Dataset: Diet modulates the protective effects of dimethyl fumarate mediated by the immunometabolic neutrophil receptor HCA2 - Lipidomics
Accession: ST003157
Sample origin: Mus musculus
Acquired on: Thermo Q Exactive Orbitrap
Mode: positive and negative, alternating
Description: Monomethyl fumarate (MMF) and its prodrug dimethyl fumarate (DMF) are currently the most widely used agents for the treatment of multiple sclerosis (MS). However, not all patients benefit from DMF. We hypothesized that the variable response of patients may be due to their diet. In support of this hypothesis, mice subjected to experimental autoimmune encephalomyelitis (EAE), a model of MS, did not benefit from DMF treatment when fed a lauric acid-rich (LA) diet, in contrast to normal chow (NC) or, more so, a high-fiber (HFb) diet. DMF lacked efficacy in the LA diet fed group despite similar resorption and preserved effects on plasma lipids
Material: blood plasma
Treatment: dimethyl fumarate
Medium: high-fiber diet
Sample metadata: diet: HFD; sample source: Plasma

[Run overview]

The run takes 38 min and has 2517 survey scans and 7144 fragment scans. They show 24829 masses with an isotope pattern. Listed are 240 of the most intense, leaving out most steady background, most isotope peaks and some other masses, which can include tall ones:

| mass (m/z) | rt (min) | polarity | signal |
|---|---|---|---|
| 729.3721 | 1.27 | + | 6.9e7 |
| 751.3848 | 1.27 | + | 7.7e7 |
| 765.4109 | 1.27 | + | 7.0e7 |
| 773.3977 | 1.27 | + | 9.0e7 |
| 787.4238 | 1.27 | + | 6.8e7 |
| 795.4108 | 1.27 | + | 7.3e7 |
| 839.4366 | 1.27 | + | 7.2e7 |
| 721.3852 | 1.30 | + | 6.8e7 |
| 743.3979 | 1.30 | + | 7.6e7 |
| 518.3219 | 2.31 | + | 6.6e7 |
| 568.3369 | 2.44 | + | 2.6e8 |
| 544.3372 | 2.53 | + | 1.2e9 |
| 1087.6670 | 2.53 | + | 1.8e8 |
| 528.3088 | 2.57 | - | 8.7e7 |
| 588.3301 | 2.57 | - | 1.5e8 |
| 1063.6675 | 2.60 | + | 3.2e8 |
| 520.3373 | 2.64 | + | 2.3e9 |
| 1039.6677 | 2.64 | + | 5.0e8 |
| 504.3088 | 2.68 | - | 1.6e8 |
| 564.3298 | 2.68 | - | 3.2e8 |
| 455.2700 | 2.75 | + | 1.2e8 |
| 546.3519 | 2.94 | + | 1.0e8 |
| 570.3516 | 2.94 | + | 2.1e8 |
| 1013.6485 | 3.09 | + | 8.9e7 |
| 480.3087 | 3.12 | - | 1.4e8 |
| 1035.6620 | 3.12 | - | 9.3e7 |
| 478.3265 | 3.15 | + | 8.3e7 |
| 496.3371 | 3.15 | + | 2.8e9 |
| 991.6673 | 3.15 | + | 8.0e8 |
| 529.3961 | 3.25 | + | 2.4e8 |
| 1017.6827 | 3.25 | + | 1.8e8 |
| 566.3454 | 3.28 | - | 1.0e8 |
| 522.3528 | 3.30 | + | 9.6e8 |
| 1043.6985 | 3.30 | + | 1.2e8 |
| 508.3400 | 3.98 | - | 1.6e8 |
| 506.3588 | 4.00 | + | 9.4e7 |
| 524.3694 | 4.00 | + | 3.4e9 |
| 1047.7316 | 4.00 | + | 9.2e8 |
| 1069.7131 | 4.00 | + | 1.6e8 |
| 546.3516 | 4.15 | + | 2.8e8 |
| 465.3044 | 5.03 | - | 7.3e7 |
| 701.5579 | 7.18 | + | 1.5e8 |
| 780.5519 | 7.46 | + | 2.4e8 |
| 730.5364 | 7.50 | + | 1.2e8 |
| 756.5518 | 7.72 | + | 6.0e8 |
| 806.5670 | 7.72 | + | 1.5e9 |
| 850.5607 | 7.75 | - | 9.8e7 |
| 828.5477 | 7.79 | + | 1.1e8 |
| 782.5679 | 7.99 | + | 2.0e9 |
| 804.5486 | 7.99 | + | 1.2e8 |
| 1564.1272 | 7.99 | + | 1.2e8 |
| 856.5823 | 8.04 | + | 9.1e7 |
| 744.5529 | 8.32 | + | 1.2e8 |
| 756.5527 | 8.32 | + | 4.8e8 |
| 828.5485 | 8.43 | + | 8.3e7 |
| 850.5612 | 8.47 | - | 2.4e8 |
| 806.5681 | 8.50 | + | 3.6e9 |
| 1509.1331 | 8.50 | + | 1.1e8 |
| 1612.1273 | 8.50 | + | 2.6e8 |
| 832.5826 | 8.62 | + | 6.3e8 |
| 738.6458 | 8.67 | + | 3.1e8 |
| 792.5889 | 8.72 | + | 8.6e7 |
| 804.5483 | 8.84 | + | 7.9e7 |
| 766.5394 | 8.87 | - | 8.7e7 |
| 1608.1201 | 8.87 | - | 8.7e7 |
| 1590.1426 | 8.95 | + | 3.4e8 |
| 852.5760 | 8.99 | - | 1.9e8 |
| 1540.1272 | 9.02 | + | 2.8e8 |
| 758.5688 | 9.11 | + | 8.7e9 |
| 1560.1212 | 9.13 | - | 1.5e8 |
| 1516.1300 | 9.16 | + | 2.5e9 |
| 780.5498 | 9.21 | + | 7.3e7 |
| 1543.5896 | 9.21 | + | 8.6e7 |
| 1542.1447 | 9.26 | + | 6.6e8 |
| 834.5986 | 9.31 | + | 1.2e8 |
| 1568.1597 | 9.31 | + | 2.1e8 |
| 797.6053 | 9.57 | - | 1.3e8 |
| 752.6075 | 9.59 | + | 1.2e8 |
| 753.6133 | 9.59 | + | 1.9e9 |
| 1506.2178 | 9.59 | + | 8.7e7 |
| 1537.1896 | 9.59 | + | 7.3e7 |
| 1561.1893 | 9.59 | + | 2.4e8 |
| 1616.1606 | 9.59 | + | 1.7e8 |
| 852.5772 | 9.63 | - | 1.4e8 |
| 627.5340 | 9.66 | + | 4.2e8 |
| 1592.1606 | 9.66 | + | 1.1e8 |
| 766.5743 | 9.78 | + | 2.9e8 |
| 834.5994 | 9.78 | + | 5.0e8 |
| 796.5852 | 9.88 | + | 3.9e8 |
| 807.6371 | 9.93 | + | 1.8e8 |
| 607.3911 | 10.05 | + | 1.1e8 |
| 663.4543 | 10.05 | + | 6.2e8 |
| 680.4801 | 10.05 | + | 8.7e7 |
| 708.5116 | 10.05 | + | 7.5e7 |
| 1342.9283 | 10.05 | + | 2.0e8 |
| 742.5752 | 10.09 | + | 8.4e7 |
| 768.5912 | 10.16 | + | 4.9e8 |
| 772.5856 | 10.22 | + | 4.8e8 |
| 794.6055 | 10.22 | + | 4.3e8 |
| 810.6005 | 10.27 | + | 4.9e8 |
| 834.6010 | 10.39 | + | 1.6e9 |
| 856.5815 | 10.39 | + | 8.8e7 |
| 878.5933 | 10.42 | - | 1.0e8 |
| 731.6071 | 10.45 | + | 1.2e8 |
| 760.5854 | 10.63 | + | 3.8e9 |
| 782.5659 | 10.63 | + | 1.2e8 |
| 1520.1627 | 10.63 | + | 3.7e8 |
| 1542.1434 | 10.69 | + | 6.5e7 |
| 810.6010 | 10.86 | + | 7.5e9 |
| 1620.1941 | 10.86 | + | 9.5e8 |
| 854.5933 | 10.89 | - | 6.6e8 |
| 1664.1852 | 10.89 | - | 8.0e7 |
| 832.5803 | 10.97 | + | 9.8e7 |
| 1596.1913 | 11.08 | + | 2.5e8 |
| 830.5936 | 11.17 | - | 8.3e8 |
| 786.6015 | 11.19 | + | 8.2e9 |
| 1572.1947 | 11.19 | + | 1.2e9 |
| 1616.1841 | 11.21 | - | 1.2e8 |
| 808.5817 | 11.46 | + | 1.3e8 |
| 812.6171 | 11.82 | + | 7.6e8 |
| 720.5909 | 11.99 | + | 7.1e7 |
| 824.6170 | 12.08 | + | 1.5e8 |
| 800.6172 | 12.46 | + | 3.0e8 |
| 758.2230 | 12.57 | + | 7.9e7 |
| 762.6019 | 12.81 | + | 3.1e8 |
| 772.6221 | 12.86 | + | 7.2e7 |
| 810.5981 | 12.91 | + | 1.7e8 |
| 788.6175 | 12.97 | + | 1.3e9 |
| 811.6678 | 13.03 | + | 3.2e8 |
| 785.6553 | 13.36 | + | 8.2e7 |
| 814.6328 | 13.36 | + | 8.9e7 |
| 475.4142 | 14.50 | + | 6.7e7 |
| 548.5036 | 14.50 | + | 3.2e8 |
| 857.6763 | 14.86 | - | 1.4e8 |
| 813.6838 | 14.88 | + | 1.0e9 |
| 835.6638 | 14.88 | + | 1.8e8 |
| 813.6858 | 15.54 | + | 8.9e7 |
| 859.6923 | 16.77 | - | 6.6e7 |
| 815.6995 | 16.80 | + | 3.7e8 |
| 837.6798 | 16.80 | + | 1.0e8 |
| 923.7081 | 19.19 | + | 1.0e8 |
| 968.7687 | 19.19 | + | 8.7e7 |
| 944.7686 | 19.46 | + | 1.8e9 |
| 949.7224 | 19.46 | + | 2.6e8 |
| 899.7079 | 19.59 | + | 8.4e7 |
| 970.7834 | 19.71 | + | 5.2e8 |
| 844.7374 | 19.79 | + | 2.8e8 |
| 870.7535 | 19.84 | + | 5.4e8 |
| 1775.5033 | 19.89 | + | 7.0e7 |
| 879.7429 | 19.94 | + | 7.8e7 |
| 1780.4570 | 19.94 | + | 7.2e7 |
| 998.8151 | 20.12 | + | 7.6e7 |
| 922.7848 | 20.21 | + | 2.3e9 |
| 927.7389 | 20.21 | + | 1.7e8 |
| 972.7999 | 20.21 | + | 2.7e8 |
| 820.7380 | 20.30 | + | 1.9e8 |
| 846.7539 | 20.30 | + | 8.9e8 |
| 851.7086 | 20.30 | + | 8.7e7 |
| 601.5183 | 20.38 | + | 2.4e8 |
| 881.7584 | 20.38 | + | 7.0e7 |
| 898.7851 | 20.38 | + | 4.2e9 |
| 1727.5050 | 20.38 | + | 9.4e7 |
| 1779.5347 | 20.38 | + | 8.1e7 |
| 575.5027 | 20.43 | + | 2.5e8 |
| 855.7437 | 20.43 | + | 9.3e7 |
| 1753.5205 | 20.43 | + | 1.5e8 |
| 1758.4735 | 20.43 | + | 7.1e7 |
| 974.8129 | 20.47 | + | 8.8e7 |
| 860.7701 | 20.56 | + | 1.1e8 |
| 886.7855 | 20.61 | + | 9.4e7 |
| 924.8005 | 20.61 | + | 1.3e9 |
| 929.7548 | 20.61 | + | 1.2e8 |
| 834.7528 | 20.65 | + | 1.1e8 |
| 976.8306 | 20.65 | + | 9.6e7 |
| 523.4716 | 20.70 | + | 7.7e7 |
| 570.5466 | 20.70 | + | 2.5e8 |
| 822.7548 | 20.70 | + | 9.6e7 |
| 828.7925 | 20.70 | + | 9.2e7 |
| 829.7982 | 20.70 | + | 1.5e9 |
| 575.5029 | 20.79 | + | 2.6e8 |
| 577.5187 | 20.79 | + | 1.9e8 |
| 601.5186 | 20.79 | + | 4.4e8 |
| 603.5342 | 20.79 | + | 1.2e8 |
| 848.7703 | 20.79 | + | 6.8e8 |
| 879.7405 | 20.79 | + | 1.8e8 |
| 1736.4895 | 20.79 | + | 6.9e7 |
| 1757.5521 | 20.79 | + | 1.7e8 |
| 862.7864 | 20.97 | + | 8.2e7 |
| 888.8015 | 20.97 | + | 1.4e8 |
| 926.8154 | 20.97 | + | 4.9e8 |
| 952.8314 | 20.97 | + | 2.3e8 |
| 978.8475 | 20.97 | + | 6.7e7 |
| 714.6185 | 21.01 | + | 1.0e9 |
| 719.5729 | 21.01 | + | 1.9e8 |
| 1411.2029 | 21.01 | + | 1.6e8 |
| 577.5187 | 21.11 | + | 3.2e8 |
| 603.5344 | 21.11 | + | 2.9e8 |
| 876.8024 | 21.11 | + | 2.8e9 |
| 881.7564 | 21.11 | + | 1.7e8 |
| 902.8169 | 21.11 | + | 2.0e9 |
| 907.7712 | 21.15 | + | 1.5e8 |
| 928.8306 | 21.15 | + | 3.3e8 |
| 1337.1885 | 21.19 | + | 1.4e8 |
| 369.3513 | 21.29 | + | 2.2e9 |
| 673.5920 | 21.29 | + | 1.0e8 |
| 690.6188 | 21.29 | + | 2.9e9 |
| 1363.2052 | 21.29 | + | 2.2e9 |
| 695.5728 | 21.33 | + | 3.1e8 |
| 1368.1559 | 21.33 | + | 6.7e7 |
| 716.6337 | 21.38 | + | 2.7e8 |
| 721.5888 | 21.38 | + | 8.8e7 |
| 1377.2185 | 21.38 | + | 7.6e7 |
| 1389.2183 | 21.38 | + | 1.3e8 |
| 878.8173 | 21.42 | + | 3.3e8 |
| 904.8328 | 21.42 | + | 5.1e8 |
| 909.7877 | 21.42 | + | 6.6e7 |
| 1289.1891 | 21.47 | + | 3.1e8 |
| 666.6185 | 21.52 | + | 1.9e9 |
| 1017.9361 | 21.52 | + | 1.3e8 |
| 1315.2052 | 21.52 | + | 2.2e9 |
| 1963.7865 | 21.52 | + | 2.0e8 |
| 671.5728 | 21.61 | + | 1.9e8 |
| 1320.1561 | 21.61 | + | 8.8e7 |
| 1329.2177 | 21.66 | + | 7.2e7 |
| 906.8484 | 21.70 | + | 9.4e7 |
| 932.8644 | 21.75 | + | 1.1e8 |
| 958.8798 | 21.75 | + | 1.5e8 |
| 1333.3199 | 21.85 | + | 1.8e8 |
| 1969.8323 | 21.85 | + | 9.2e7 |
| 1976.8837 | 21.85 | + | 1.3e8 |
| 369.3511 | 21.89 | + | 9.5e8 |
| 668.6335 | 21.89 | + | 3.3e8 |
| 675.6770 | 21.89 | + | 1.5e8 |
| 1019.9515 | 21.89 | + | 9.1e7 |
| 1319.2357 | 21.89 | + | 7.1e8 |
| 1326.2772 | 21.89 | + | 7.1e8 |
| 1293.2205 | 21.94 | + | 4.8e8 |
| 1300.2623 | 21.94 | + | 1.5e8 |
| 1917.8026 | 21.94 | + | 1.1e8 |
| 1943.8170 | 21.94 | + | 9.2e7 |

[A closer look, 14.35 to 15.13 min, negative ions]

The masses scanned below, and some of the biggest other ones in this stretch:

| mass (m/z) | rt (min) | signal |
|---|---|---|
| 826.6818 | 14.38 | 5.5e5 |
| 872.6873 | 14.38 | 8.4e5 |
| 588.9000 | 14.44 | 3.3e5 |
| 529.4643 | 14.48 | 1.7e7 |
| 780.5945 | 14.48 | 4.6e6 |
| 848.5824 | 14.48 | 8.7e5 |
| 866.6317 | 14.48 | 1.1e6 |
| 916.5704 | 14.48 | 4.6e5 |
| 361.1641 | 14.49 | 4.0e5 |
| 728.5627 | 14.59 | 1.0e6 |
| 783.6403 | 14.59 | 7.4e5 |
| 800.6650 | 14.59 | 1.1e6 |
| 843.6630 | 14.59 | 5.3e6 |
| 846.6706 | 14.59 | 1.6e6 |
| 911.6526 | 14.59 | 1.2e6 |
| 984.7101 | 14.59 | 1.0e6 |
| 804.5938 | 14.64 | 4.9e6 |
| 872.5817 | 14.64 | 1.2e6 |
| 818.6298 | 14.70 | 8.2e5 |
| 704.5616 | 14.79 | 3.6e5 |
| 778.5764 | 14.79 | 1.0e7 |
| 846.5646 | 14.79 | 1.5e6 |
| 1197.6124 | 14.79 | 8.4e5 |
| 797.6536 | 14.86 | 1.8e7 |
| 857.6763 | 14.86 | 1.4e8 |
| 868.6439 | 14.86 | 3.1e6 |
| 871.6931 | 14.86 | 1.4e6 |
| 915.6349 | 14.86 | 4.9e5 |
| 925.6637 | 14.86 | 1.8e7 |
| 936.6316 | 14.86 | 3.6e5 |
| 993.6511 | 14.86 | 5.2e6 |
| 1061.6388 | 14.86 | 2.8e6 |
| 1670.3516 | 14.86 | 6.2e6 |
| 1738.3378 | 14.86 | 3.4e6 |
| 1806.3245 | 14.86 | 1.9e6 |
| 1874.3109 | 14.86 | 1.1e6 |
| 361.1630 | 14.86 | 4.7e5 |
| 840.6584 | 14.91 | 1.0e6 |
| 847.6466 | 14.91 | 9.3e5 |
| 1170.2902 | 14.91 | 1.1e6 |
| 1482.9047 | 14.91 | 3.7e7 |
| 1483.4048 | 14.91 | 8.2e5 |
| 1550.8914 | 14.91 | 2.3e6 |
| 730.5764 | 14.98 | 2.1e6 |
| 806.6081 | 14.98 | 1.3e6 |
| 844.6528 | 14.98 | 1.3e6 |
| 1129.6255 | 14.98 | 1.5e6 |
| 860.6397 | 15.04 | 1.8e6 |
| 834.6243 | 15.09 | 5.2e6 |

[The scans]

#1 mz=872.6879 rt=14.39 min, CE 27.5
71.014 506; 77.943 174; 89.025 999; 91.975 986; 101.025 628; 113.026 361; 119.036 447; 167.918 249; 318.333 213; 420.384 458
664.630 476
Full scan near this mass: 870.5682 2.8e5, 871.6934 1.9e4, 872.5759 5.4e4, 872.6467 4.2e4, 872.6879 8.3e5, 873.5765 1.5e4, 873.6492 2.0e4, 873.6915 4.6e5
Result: Tentative composition C49H94NO11-.
Peak formulas, by exact mass:
664.630: C42H82NO4-
420.384: C27H50NO2-
119.036: C4H7O4-
113.026: C5H5O3-
101.025: C4H5O3-
89.025: C3H5O3-
71.014: C3H3O2-

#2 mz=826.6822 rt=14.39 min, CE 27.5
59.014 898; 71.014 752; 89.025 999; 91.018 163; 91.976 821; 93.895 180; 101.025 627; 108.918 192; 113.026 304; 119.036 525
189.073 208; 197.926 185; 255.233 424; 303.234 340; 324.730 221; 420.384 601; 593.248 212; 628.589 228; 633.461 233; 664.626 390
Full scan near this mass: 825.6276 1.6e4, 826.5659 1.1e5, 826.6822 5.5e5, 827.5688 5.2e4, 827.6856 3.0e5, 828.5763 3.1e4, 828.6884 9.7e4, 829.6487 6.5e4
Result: Likely the lipid HexCer 42:1;O3 (C48H93NO9, [M-H]-). A better scan would help confirm this.
Peak formulas, by exact mass:
664.626: C42H82NO4-
628.589: C38H78NO5-
420.384: C27H50NO2-
303.234: C20H31O2-
255.233: C16H31O2-
189.073: C15H9-
119.036: C4H7O4-
101.025: C4H5O3-
89.025: C3H5O3-
71.014: C3H3O2-
59.014: C2H3O2-

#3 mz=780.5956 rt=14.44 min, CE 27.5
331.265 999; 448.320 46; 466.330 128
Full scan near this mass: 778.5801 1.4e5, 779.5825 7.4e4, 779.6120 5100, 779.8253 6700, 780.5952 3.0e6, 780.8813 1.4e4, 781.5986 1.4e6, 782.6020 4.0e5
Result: Likely the lipid PE O-40:4 (C45H84NO7P, [M-H]-).
Peak formulas, by exact mass:
466.330: C23H49NO6P-
448.320: C23H47NO5P-
331.265: C22H35O2-

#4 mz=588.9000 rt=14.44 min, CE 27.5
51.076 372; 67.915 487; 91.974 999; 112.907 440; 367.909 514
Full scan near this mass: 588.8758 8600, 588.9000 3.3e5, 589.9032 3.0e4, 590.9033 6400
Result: Likely inorganic or metal-containing ion.

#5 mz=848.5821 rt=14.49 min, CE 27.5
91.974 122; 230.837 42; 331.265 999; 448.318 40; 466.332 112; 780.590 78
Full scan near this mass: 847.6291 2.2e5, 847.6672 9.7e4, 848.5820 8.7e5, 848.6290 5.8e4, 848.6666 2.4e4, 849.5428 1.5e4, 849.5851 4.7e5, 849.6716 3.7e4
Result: Elutes with scan 3, and together they fit one molecule, C45H84NO7P, as [M-H]- there and [M-H+HCOONa]- here. That would make the ion C46H84NNaO9P-.

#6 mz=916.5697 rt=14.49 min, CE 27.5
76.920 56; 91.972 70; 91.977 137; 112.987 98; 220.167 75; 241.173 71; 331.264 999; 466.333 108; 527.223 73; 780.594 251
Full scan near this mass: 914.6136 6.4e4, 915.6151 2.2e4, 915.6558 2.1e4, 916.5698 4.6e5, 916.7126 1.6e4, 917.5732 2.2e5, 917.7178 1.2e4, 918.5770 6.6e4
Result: Tentative composition C49H82F3NO9P-. This ion alone may not settle the call.

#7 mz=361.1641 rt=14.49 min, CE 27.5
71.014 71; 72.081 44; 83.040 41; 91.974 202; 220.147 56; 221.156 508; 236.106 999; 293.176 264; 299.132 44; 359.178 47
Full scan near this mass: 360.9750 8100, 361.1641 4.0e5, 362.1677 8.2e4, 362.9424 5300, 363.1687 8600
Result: C18H26NaO6-; most likely C17H26O4 as [M-H+HCOONa]-. No structure assigned. This ion alone may not settle the call.
Peak formulas, by exact mass:
221.156: C14H21O2-
71.014: C3H3O2-

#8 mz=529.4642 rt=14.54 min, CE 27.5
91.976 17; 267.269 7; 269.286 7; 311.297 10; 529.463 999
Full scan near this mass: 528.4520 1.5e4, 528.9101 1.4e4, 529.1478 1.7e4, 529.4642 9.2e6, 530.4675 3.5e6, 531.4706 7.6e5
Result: Tentative composition C35H61O3-.
Peak formulas, by exact mass:
529.463: precursor
311.297: C20H39O2-
269.286: C18H37O-
267.269: C18H35O-
Chance of each structure for C35H62O3 [M-H]-:
Irganox 1076, CCCCCCCCCCCCCCCCCCOC(=O)CCc1cc(C(C)(C)C)c(O)c(C(C)(C)C)c1, p=26%
octadecyl 3-(2,6-ditert-butyl-4-hydroxyphenyl)propanoate, CCCCCCCCCCCCCCCCCCOC(=O)CCc1c(C(C)(C)C)cc(O)cc1C(C)(C)C, p=10%
octadecyl 3-(2,3-ditert-butyl-4-hydroxyphenyl)propanoate, CCCCCCCCCCCCCCCCCCOC(=O)CCc1ccc(O)c(C(C)(C)C)c1C(C)(C)C, p=7%
CCCCCCCCCCCC(CCCCCC)OC(=O)CCc1cc(C(C)(C)C)c(O)c(C(C)(C)C)c1, p=4%
octadecyl 3-(2,5-ditert-butyl-4-hydroxyphenyl)propanoate, CCCCCCCCCCCCCCCCCCOC(=O)CCc1cc(C(C)(C)C)c(O)cc1C(C)(C)C, p=4%
not listed, p=49%

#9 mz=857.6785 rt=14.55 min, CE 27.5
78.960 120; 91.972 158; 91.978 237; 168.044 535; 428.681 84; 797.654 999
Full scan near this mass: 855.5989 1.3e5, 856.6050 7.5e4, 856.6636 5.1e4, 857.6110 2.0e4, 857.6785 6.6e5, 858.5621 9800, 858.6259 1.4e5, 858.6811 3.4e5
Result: [M+HCOO]- of SM 42:2;O2, C47H93N2O6P (rule-based lipid annotation).
Peak formulas, by exact mass:
797.654: C46H90N2O6P-
168.044: C4H11NO4P-
78.960: O3P-

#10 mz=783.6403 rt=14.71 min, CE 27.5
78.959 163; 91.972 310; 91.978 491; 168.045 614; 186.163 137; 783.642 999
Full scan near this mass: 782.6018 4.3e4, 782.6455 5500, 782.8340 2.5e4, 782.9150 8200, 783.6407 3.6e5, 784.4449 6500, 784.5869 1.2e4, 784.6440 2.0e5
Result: Tentative composition C45H88N2O6P-. This ion alone may not settle the call.
Peak formulas, by exact mass:
783.642: precursor
78.959: O3P-

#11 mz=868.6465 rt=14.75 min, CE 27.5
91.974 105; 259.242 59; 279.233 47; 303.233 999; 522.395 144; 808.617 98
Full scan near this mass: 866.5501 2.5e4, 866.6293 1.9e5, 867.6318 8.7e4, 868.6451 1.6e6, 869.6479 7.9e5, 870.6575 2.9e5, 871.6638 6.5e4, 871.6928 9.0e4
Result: Likely the lipid PC O-40:4 (C48H90NO7P, [M+HCOO]-).
Peak formulas, by exact mass:
522.395: C27H57NO6P-
303.233: C20H31O2-
279.233: C18H31O2-
259.242: C19H31-

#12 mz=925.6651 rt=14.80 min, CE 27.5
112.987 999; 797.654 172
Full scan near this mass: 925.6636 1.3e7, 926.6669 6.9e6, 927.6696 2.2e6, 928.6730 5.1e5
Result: This mass peaks at the same time as that of scan 9, and the two masses fit one molecule, C47H93N2O6P, as [M+HCOO]- there and [M+HCOO+HCOONa]- here. The ion is then C49H95N2NaO10P-.

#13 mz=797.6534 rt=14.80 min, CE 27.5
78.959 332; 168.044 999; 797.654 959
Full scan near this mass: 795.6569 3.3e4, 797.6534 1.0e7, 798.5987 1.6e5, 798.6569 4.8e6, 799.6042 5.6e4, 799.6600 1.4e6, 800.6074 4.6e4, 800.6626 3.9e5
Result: This mass peaks at the same time as that of scan 9, whose fragments include this mass, so it may be a piece formed before the scan. Going by this scan only: C46H90N2O6P-; most likely C46H91N2O6P as [M-H]-. No structure assigned.
Peak formulas, by exact mass:
797.654: precursor
168.044: C4H11NO4P-
78.959: O3P-

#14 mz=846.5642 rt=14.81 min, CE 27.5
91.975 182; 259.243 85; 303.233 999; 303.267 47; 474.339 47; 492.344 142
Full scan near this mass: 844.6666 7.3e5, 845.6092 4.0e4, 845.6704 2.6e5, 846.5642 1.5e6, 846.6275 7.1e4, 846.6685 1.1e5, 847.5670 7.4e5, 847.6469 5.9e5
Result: Likely the lipid PE O-40:5 (C45H82NO7P, [M-H+HCOONa]-). This ion alone may not settle the call.
Peak formulas, by exact mass:
303.267: C19H36NaO-

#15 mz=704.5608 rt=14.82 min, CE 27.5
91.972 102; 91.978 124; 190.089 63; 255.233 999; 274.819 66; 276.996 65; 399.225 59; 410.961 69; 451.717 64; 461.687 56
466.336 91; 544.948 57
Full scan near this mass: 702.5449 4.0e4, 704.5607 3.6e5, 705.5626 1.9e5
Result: Likely the lipid PE O-34:0 (C39H80NO7P, [M-H]-). A better scan would help confirm this.
Peak formulas, by exact mass:
255.233: C16H31O2-
190.089: C11H12NO2-

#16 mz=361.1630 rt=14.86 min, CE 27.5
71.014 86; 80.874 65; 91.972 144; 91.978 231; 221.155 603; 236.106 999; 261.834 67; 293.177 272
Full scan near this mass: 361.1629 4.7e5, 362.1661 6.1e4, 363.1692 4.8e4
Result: C18H26NaO6-; most likely C17H26O4 as [M-H+HCOONa]-. No structure assigned. This ion alone may not settle the call.
Peak formulas, by exact mass:
221.155: C14H21O2-
71.014: C3H3O2-

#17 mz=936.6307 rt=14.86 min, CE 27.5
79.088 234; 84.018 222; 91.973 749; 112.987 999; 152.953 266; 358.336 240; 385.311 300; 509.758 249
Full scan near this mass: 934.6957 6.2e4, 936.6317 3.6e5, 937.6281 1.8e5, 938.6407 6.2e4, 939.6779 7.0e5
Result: Comes out with scan 11, and the two masses fit one molecule, C48H90NO7P, as [M+HCOO]- there and [M+HCOO+HCOONa]- here. That would make the ion C50H92NNaO11P-.
Peak formulas, by exact mass:
358.336: C21H44NO3-

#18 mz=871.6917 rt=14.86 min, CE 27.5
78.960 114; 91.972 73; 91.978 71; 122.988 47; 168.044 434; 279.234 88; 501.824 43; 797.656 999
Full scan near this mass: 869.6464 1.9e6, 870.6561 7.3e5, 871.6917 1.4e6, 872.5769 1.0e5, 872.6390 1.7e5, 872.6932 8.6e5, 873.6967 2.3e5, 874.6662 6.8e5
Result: C49H96N2O8P-; most likely C47H93N2O6P as [M+CH3COO]-. No structure assigned. Likely class: Sphingolipids.
Peak formulas, by exact mass:
797.656: C46H90N2O6P-
279.234: C18H31O2-
168.044: C4H11NO4P-
78.960: O3P-

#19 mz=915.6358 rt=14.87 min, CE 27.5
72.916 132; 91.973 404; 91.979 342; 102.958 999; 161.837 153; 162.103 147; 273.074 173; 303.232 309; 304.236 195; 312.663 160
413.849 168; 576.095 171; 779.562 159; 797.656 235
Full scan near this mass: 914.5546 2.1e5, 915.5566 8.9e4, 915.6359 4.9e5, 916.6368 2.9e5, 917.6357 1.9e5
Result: Tentative composition C48H94ClN2NaO8P-. This ion alone may not settle the call.

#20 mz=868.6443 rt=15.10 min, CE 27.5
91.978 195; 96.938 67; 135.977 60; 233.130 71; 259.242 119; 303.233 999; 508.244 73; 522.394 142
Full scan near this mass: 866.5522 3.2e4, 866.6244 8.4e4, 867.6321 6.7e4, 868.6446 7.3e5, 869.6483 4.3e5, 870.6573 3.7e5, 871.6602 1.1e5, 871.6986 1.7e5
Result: Composition C49H91NO9P-; not identified further. Likely class: Glycerophospholipids.
Peak formulas, by exact mass:
522.394: C27H57NO6P-
303.233: C20H31O2-
259.242: C19H31-
233.130: C11H22O3P-

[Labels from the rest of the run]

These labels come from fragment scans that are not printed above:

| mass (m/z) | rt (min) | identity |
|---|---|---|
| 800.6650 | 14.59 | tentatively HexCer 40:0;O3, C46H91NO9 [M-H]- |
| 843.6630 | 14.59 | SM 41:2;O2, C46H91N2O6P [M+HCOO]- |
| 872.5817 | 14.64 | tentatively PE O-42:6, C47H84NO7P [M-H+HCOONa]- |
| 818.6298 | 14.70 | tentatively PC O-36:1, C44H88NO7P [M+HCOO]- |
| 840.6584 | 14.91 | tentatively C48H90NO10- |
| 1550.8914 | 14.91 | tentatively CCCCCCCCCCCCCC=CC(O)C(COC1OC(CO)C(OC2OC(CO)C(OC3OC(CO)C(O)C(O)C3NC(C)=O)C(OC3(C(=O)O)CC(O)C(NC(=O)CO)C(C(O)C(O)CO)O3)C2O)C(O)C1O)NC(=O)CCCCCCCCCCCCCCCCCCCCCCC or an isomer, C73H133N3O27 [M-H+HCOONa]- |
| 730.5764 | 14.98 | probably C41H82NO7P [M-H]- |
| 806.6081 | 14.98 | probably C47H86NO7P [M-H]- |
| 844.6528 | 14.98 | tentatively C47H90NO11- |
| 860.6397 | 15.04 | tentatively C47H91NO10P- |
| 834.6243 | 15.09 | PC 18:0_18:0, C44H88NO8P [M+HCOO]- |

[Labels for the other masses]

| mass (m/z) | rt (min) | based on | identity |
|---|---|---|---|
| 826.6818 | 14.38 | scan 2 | likely HexCer 42:1;O3, C48H93NO9 [M-H]- |
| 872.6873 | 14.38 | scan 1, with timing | probably [M+HCOO]- of the molecule that gives 826.6818 (likely HexCer 42:1;O3) |
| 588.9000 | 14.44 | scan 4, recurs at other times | probably an inorganic or metal-containing ion (perhaps background, or a peak's tail) |
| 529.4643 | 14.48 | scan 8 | tentatively C35H61O3- |
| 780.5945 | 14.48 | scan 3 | likely PE O-40:4, C45H84NO7P [M-H]- |
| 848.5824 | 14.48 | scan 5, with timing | probably [M-H+HCOONa]- of the molecule that gives 780.5945 (likely PE O-40:4) |
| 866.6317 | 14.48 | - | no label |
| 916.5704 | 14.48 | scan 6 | tentatively C49H82F3NO9P- |
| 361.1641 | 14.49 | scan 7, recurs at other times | probably C17H26O4 [M-H+HCOONa]- (perhaps background, or a peak's tail) |
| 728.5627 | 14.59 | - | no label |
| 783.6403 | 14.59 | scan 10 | tentatively C45H88N2O6P- |
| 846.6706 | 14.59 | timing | probably [M+HCOO]- of the molecule that gives 800.6650 (tentatively HexCer 40:0;O3) |
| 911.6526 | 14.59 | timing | probably [M+HCOO+HCOONa]- of the molecule that gives 843.6630 (SM 41:2;O2) |
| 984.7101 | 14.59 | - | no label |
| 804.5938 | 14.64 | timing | probably [M-H]- of the molecule that gives 872.5817 (tentatively PE O-42:6) |
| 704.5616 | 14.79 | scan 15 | likely PE O-34:0, C39H80NO7P [M-H]- |
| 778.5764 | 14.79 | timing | probably [M-H]- of the molecule that gives 846.5646 (likely PE O-40:5) |
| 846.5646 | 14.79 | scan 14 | likely PE O-40:5, C45H82NO7P [M-H+HCOONa]- |
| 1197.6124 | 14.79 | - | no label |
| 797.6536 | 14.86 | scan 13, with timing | C46H90N2O6P-, probably an in-source fragment of the molecule that gives 857.6763 (SM 42:2;O2) |
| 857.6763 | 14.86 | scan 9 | SM 42:2;O2, C47H93N2O6P [M+HCOO]- |
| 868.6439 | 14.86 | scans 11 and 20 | likely PC O-40:4, C48H90NO7P [M+HCOO]- |
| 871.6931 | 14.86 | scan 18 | probably C47H93N2O6P [M+CH3COO]- |
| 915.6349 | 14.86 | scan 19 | tentatively C48H94ClN2NaO8P- |
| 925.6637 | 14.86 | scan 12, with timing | probably [M+HCOO+HCOONa]- of the molecule that gives 857.6763 (SM 42:2;O2) |
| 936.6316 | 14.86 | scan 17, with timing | probably [M+HCOO+HCOONa]- of the molecule that gives 868.6439 (likely PC O-40:4) |
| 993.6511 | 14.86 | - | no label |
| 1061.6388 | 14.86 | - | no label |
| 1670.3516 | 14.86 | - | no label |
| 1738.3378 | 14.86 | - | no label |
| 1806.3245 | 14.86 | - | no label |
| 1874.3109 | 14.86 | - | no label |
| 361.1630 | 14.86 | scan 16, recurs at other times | probably C17H26O4 [M-H+HCOONa]- (perhaps background, or a peak's tail) |
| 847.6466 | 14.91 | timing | probably [M+Cl]- of the molecule that gives 857.6763 (SM 42:2;O2) |
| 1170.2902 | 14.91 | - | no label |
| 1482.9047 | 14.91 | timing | probably [M-H]- of the molecule that gives 1550.8914 (C73H133N3O27) |
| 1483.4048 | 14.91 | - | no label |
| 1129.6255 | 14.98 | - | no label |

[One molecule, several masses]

- At 14.38 min, 2 masses probably come from one molecule, likely HexCer 42:1;O3 (C48H93NO9): 826.6818 [M-H]- and 872.6873 [M+HCOO]-.
- At 14.48 min, 2 masses probably come from one molecule, likely PE O-40:4 (C45H84NO7P): 780.5945 [M-H]- and 848.5824 [M-H+HCOONa]-.
- At 14.59 min, 2 masses probably come from one molecule, SM 41:2;O2 (C46H91N2O6P): 843.6630 [M+HCOO]- and 911.6526 [M+HCOO+HCOONa]-.
- At 14.59 min, 2 masses probably come from one molecule, tentatively HexCer 40:0;O3 (C46H91NO9): 800.6650 [M-H]- and 846.6706 [M+HCOO]-.
- At 14.64 min, 2 masses probably come from one molecule, tentatively PE O-42:6 (C47H84NO7P): 872.5817 [M-H+HCOONa]- and 804.5938 [M-H]-.
- At 14.79 min, 2 masses probably come from one molecule, likely PE O-40:5 (C45H82NO7P): 846.5646 [M-H+HCOONa]- and 778.5764 [M-H]-.
- At 14.86 min, 4 masses probably come from one molecule, SM 42:2;O2 (C47H93N2O6P): 857.6763 [M+HCOO]-, 847.6466 [M+Cl]-, 925.6637 [M+HCOO+HCOONa]- and 797.6536 fragment.
- At 14.86 min, 2 masses probably come from one molecule, likely PC O-40:4 (C48H90NO7P): 868.6439 [M+HCOO]- and 936.6316 [M+HCOO+HCOONa]-.
- At 14.91 min, 2 masses probably come from one molecule, tentatively CCCCCCCCCCCCCC=CC(O)C(COC1OC(CO)C(OC2OC(CO)C(OC3OC(CO)C(O)C(O)C3NC(C)=O)C(OC3(C(=O)O)CC(O)C(NC(=O)CO)C(C(O)C(O)CO)O3)C2O)C(O)C1O)NC(=O)CCCCCCCCCCCCCCCCCCCCCCC or an isomer (C73H133N3O27): 1550.8914 [M-H+HCOONa]- and 1482.9047 [M-H]-.